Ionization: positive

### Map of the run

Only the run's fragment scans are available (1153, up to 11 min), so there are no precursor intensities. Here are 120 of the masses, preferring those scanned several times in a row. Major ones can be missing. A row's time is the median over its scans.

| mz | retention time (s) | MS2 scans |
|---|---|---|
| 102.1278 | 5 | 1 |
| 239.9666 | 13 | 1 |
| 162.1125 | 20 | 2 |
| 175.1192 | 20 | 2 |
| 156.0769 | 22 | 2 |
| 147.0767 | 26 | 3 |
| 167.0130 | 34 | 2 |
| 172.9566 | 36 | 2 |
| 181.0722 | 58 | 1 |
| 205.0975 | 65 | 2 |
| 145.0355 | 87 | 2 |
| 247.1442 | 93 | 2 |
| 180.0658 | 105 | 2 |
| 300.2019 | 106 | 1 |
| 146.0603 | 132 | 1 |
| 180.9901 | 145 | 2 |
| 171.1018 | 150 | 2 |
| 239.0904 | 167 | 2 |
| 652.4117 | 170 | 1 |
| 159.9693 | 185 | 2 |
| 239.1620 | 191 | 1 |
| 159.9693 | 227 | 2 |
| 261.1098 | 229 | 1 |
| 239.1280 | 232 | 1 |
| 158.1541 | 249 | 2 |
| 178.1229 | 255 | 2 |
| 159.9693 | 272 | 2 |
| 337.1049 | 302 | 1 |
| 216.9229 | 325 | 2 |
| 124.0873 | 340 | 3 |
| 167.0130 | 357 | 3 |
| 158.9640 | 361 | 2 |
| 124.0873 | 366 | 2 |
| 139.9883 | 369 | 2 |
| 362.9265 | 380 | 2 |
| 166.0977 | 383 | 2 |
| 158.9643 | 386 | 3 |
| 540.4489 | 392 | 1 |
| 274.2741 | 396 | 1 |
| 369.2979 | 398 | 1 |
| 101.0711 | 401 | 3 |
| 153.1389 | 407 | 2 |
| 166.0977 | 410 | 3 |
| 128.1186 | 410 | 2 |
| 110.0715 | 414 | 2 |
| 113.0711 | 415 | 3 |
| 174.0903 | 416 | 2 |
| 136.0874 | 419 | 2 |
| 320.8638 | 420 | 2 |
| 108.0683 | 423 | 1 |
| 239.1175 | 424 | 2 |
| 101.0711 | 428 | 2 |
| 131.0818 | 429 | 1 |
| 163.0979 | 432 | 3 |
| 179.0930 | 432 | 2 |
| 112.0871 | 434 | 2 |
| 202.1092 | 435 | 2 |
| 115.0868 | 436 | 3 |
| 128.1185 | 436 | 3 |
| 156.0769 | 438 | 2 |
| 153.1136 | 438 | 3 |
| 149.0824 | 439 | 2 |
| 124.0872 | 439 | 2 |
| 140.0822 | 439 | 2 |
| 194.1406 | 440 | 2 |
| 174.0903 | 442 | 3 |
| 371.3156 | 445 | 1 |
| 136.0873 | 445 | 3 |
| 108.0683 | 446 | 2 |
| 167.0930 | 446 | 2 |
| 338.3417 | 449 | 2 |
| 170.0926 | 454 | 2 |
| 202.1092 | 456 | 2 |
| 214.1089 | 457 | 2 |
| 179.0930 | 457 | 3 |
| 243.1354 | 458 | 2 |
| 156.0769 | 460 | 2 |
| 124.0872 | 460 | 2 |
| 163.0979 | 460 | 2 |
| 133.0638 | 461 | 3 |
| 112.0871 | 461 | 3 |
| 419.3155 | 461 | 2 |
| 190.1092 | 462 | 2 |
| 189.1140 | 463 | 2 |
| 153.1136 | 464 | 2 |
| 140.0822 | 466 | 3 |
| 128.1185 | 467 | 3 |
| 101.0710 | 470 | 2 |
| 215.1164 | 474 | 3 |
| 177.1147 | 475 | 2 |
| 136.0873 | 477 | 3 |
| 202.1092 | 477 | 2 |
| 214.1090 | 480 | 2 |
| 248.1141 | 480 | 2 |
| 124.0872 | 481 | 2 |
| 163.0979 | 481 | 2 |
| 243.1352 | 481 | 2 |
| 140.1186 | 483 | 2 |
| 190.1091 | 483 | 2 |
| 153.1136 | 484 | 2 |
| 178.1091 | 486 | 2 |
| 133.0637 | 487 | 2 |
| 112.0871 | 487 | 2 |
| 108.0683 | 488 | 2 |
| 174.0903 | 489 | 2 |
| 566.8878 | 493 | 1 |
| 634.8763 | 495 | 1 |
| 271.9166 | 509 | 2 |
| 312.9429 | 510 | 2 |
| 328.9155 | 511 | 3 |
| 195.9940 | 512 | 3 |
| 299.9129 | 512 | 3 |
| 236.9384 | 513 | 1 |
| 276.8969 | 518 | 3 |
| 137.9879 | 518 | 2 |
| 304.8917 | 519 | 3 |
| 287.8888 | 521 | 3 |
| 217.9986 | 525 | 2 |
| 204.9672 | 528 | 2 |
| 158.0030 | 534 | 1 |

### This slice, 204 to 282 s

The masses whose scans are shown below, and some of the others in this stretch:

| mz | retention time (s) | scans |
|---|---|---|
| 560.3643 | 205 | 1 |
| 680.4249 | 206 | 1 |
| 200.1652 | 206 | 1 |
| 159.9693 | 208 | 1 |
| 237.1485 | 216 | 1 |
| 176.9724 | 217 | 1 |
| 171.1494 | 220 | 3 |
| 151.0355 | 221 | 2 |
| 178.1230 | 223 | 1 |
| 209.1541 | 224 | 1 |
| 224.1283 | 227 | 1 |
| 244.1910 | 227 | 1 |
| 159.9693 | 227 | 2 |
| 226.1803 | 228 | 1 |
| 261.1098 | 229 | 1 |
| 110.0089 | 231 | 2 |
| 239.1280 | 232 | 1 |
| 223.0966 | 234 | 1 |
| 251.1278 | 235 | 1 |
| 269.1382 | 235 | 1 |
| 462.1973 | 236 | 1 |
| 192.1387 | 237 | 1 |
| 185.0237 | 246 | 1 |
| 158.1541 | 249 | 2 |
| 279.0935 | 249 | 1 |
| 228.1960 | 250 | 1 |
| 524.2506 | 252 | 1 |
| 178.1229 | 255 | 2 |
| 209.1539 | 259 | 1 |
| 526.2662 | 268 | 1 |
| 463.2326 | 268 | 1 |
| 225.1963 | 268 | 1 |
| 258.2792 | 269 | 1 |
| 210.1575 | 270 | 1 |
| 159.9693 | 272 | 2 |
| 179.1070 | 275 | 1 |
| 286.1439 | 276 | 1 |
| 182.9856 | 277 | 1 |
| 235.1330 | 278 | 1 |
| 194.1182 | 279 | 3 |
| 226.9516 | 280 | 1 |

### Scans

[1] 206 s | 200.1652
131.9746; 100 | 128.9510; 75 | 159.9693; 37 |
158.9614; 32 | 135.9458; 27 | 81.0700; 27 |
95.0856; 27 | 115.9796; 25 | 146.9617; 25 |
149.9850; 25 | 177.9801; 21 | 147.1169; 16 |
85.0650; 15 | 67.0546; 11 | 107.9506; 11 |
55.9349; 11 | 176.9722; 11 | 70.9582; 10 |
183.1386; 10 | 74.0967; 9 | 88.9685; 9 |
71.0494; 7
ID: Ion formula probably C11H22NO2+. A better scan would help confirm this. Some main peaks are unassigned, so the spectrum may be mixed.

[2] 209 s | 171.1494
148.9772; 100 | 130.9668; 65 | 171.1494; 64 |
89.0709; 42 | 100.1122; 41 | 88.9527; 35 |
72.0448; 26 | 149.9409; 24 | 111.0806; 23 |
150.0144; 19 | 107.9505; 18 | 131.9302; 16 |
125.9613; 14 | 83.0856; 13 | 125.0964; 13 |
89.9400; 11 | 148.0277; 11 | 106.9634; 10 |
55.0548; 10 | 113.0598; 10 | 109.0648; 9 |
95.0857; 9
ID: Ion formula probably C9H19N2O+. Some main peaks are unassigned, so the spectrum may be mixed.

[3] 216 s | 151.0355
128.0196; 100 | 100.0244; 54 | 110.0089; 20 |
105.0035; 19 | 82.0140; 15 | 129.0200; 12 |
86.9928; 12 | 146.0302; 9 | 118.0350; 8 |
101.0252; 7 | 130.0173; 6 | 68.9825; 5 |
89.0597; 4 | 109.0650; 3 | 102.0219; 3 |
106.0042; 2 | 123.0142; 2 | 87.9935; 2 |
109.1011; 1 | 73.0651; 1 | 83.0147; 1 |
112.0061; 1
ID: Probably not a sample metabolite as such: magnesium adduct ion, MgC5H7N2O2+. Confidence 0.79.

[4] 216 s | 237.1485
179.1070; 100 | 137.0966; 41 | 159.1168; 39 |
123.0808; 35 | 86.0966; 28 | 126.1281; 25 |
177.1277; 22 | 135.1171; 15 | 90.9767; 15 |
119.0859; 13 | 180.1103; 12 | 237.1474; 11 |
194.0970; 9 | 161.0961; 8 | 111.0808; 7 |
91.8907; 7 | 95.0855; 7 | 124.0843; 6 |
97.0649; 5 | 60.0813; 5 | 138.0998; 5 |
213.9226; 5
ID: Neutral losses: C2H4O2 to 177.1277. Small ions: 159.1168 C12H15+, 137.0966 C9H13O+, 135.1171 C10H15+, 126.1281 C8H16N+, 123.0808 C8H11O+, 119.0859 C9H11+, 111.0808 C7H11O+, 97.0649 C6H9O+, 95.0855 C7H11+, 86.0966 C5H12N+, 60.0813 C3H10N+. Formula: undetermined. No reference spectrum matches.

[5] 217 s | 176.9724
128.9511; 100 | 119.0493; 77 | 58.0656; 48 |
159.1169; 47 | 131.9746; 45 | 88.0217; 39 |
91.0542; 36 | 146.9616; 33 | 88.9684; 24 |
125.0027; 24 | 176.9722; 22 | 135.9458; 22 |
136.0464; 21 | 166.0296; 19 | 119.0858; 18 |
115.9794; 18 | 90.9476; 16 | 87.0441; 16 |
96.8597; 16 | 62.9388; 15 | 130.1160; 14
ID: Probably not a sample metabolite as such: iron adduct ion, FeC3H7NO4+. A better scan would help confirm this. Confidence 0.93.

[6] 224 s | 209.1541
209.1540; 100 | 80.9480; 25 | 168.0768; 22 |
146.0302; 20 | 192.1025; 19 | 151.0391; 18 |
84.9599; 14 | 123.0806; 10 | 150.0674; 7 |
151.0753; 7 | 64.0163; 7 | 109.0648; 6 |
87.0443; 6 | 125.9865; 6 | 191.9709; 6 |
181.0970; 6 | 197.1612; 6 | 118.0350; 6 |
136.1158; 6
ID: Ion formula probably C13H21O2+. A better scan would help confirm this. Some main peaks are unassigned, so the spectrum may be mixed.

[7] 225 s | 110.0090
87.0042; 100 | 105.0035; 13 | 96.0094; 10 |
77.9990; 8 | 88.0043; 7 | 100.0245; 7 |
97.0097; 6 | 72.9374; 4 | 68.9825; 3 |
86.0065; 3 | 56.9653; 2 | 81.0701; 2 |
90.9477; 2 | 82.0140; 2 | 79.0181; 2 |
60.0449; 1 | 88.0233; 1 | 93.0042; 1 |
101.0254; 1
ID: Probably not a sample metabolite as such: magnesium adduct ion, MgC3H4NO2+. Confidence 0.94.

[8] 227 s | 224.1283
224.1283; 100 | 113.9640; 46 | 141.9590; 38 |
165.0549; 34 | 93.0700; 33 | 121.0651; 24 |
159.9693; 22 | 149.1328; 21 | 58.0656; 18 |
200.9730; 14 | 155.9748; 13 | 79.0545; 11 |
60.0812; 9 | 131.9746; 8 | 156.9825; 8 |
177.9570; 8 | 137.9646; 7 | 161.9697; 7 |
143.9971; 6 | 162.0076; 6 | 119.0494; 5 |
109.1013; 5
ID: Composition C12H18NO3+; not identified further.

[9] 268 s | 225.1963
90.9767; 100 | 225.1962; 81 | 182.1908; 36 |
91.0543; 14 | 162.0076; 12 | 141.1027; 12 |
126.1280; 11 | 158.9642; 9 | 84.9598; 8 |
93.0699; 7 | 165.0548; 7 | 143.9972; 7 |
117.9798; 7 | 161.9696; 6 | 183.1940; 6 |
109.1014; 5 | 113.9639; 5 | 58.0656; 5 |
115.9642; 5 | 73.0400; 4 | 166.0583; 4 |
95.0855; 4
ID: Ion formula probably C13H25N2O+. The call may need more than this one scan.

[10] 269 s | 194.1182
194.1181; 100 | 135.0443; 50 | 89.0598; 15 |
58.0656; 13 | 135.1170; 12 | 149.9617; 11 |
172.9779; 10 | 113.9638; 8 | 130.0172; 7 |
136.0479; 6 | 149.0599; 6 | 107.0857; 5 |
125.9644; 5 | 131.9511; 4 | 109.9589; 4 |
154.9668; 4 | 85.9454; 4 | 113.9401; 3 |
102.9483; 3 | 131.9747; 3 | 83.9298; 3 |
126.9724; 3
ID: Ion formula probably C11H16NO2+. Confidence 0.66.
Candidates for C11H16NO2 [M]+, with the chance of each:
(3-carboxyphenyl)methyl-trimethylazanium, C[N+](C)(C)Cc1cccc(C(=O)O)c1 46%
(4-carboxyphenyl)methyl-trimethylazanium, C[N+](C)(C)Cc1ccc(C(=O)O)cc1 5%
none of these 49%
Annotated peaks:
194.1181 precursor
149.0599 C9H9O2+ loss of C2H7N
135.1170 C10H15+ loss of CHNO2
135.0443 C8H7O2+ loss of C3H9N
107.0857 C8H11+ loss of C3H5NO2
58.0656 C3H8N+ loss of C8H8O2

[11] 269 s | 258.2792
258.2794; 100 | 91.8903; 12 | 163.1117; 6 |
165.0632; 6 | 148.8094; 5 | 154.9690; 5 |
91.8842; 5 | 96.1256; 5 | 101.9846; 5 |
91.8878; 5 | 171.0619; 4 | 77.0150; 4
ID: Ion formula probably C16H36NO+. A better scan would help confirm this.

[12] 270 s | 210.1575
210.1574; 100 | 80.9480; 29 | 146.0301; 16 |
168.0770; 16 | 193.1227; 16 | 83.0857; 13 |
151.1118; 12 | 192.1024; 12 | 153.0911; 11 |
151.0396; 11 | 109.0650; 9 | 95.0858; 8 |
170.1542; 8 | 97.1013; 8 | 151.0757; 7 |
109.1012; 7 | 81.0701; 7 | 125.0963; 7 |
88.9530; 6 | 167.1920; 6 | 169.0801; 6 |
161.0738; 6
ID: Small ions: 97.1013 C7H13+, 83.0857 C6H11+. Formula: undetermined. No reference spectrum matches.

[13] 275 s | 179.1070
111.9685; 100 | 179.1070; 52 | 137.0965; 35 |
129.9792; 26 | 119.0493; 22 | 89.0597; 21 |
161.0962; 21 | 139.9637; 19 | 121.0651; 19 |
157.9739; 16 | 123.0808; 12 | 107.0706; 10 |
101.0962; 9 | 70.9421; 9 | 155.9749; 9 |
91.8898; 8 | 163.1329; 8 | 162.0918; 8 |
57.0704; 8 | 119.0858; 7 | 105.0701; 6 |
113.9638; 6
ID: Likely formula C11H14O2 ([M+H]+, ion C11H15O2+).

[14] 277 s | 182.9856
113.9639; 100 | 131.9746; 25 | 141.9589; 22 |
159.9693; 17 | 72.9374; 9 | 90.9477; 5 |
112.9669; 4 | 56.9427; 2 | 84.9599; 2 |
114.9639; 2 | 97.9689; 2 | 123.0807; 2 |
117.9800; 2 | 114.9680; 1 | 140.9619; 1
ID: Reads as inorganic or metal-containing ion. Confidence 0.80.

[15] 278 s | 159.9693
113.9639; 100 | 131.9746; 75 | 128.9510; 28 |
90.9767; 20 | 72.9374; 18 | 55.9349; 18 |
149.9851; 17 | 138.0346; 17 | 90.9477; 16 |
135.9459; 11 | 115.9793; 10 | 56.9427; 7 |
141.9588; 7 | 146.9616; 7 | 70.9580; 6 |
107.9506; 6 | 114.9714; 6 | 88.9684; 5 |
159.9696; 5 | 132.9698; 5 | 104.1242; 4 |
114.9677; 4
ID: Reads as inorganic or metal-containing ion. Confidence 0.80.

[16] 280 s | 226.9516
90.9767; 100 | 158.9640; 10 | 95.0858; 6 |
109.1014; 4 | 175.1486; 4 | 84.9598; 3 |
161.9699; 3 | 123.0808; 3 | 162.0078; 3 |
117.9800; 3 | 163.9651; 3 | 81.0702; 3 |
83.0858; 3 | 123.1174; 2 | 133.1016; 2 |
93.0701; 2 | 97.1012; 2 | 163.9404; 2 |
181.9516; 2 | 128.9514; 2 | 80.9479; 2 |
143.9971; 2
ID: Reads as salt cluster ion. Confidence 0.97.

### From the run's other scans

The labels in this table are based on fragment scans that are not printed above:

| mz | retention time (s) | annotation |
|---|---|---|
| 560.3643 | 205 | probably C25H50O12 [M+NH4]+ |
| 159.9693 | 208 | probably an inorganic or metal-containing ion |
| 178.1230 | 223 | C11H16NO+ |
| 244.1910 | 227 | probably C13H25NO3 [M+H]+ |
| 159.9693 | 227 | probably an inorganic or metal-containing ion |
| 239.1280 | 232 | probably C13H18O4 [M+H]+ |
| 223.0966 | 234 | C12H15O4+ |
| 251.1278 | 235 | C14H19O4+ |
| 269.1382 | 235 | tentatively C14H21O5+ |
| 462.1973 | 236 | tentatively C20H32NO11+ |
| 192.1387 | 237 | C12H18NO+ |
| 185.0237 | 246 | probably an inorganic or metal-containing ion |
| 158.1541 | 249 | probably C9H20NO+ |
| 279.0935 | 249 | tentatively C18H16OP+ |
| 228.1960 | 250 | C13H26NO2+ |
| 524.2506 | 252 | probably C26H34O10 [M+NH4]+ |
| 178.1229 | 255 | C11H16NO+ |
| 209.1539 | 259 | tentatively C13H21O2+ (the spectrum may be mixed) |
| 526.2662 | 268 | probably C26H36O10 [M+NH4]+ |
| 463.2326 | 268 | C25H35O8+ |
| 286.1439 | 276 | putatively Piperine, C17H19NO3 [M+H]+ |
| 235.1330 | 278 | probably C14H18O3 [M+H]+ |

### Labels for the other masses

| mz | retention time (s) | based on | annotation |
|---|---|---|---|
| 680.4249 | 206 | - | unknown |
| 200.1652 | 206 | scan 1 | tentatively C11H22NO2+ (the spectrum may be mixed) |
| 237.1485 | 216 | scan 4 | unknown |
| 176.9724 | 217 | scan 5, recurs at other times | probably an iron adduct ion (perhaps background, or a peak's tail) |
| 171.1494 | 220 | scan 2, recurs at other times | tentatively C9H19N2O+ (the spectrum may be mixed) (perhaps background, or a peak's tail) |
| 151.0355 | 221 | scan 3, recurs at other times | probably a magnesium adduct ion (perhaps background, or a peak's tail) |
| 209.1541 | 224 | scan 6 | tentatively C13H21O2+ (the spectrum may be mixed) |
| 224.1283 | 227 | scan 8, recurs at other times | probably C12H18NO3+ (perhaps background, or a peak's tail) |
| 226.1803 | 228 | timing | probably [M+H-H2O]+ of the molecule that gives 244.1910 (C13H25NO3) |
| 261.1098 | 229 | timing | probably [M+Na]+ of the molecule that gives 239.1280 (C13H18O4) |
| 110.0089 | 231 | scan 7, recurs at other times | probably a magnesium adduct ion (perhaps background, or a peak's tail) |
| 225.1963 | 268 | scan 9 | tentatively C13H25N2O+ |
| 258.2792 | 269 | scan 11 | tentatively C16H36NO+ |
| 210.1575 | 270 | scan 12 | unknown |
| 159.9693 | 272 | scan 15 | probably an inorganic or metal-containing ion |
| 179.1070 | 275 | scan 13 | probably C11H14O2 [M+H]+ |
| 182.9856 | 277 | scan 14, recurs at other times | probably an inorganic or metal-containing ion (perhaps background, or a peak's tail) |
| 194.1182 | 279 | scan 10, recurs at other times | tentatively C11H16NO2+ (perhaps background, or a peak's tail) |
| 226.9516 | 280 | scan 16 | probably a salt cluster ion |

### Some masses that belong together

- At 227 s, 2 masses probably come from one molecule, C13H25NO3: 244.1910 [M+H]+ and 226.1803 [M+H-H2O]+.
- At 232 s, 2 masses probably come from one molecule, C13H18O4: 239.1280 [M+H]+ and 261.1098 [M+Na]+.